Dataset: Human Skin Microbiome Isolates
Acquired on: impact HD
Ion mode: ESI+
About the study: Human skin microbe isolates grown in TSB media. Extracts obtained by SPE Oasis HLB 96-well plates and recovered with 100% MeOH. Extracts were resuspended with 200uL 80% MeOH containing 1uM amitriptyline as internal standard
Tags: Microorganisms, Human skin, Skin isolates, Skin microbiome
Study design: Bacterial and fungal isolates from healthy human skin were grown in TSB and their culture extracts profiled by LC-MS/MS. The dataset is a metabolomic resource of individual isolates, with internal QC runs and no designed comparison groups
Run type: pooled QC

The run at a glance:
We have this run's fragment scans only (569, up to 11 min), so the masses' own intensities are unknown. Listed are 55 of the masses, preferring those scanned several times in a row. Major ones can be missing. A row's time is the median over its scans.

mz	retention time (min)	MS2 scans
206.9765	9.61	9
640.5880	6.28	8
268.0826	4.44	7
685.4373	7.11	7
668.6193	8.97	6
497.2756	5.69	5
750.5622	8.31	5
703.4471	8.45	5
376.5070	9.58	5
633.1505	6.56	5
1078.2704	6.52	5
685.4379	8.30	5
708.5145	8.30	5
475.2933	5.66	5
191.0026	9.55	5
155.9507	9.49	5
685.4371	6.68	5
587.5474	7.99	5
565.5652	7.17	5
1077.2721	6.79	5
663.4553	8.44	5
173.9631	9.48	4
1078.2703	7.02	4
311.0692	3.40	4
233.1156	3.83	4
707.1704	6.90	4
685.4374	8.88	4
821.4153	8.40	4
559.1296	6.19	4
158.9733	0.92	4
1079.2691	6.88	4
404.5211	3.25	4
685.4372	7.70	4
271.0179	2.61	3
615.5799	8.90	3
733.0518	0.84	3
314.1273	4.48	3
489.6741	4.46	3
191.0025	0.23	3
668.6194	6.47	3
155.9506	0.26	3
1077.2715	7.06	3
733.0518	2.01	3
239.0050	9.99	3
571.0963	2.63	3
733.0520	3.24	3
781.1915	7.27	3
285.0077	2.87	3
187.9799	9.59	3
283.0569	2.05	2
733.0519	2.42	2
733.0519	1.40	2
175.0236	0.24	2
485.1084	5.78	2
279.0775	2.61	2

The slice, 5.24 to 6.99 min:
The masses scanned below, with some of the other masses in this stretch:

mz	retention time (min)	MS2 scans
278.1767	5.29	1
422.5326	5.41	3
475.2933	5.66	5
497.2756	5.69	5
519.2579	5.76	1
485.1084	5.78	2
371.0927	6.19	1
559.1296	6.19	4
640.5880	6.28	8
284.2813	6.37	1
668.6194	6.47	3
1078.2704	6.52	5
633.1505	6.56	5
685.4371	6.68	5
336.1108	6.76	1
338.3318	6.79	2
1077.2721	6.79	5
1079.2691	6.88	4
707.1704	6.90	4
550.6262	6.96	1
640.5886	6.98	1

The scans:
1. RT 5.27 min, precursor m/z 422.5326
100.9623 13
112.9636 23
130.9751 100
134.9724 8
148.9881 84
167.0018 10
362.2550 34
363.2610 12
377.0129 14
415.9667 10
Likely inorganic or metal-containing ion. A better scan would help confirm this.

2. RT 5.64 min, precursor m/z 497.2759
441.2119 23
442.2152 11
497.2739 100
Best ion formula, uncertain: C26H34N8NaO+. A better scan would help confirm this.

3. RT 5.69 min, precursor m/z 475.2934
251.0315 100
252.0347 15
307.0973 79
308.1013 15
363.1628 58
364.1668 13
Best ion formula, uncertain: C26H35N8O+. Another ion of the same compound would help confirm this. Much of the strong signal is not assigned to this ion.

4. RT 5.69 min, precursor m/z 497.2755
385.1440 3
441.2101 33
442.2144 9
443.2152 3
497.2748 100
Best ion formula, uncertain: C26H34N8NaO+. A better scan would help confirm this.

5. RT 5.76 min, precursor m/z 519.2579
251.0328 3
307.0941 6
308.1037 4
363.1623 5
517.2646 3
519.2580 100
Best ion formula, uncertain: C27H36N4NaO5+. Another ion of the same compound would help confirm this.

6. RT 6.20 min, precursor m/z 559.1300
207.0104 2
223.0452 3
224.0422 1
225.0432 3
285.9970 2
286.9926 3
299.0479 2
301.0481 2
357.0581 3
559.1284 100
Best ion formula, uncertain: C26H25ClN6NaO3S+. A better scan would help confirm this.
Candidates for C26H25ClN6O3S [M+Na]+, with the chance of each:
  N#CCCN(C1CCCC1)S(=O)(=O)c1ccc(Nc2ncc3c(n2)-c2ccc(Cl)cc2NC(=O)C3)cc1 0.08
  [C-]#[N+]CCN(C1CCCC1)S(=O)(=O)c1ccc(Nc2ncc3c(n2)-c2ccc(Cl)cc2NC(=O)C3)cc1 0.03
  something else 0.89

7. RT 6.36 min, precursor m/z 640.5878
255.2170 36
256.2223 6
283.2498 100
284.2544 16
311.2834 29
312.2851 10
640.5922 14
Best ion formula, uncertain: C39H78NO5+.

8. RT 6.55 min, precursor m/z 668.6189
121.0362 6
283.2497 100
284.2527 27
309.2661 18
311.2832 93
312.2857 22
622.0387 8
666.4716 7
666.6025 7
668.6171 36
Best ion formula, uncertain: C41H82NO5+. A better scan would help confirm this.

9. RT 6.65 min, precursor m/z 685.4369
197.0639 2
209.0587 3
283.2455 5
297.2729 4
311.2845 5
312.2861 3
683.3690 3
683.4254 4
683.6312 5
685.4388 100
Best ion formula, uncertain: C42H63NaO4P+. A better scan would help confirm this.

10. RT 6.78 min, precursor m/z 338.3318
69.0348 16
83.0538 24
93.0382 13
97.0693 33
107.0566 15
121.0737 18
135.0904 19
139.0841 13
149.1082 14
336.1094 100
No annotation.

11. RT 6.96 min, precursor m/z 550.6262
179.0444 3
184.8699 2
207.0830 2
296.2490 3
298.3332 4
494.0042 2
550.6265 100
Likely inorganic or metal-containing ion. A better scan would help confirm this.

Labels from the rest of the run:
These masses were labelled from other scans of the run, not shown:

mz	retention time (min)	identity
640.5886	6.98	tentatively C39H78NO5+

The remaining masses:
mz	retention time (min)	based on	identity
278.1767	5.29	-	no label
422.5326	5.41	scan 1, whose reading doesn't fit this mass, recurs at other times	no label (perhaps background, or a peak's tail)
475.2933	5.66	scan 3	tentatively C26H35N8O+ (the spectrum may be mixed)
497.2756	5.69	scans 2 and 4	tentatively C26H34N8NaO+
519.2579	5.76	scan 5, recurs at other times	tentatively C27H36N4NaO5+ (perhaps background, or a peak's tail)
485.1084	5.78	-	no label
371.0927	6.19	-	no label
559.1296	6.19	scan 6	tentatively C26H25ClN6NaO3S+
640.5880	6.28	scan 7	tentatively C39H78NO5+
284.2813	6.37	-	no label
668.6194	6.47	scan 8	tentatively C41H82NO5+
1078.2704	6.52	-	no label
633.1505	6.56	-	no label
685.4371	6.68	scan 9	tentatively C42H63NaO4P+
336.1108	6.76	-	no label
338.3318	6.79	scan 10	no label
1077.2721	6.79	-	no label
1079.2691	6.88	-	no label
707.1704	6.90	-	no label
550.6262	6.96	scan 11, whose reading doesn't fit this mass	no label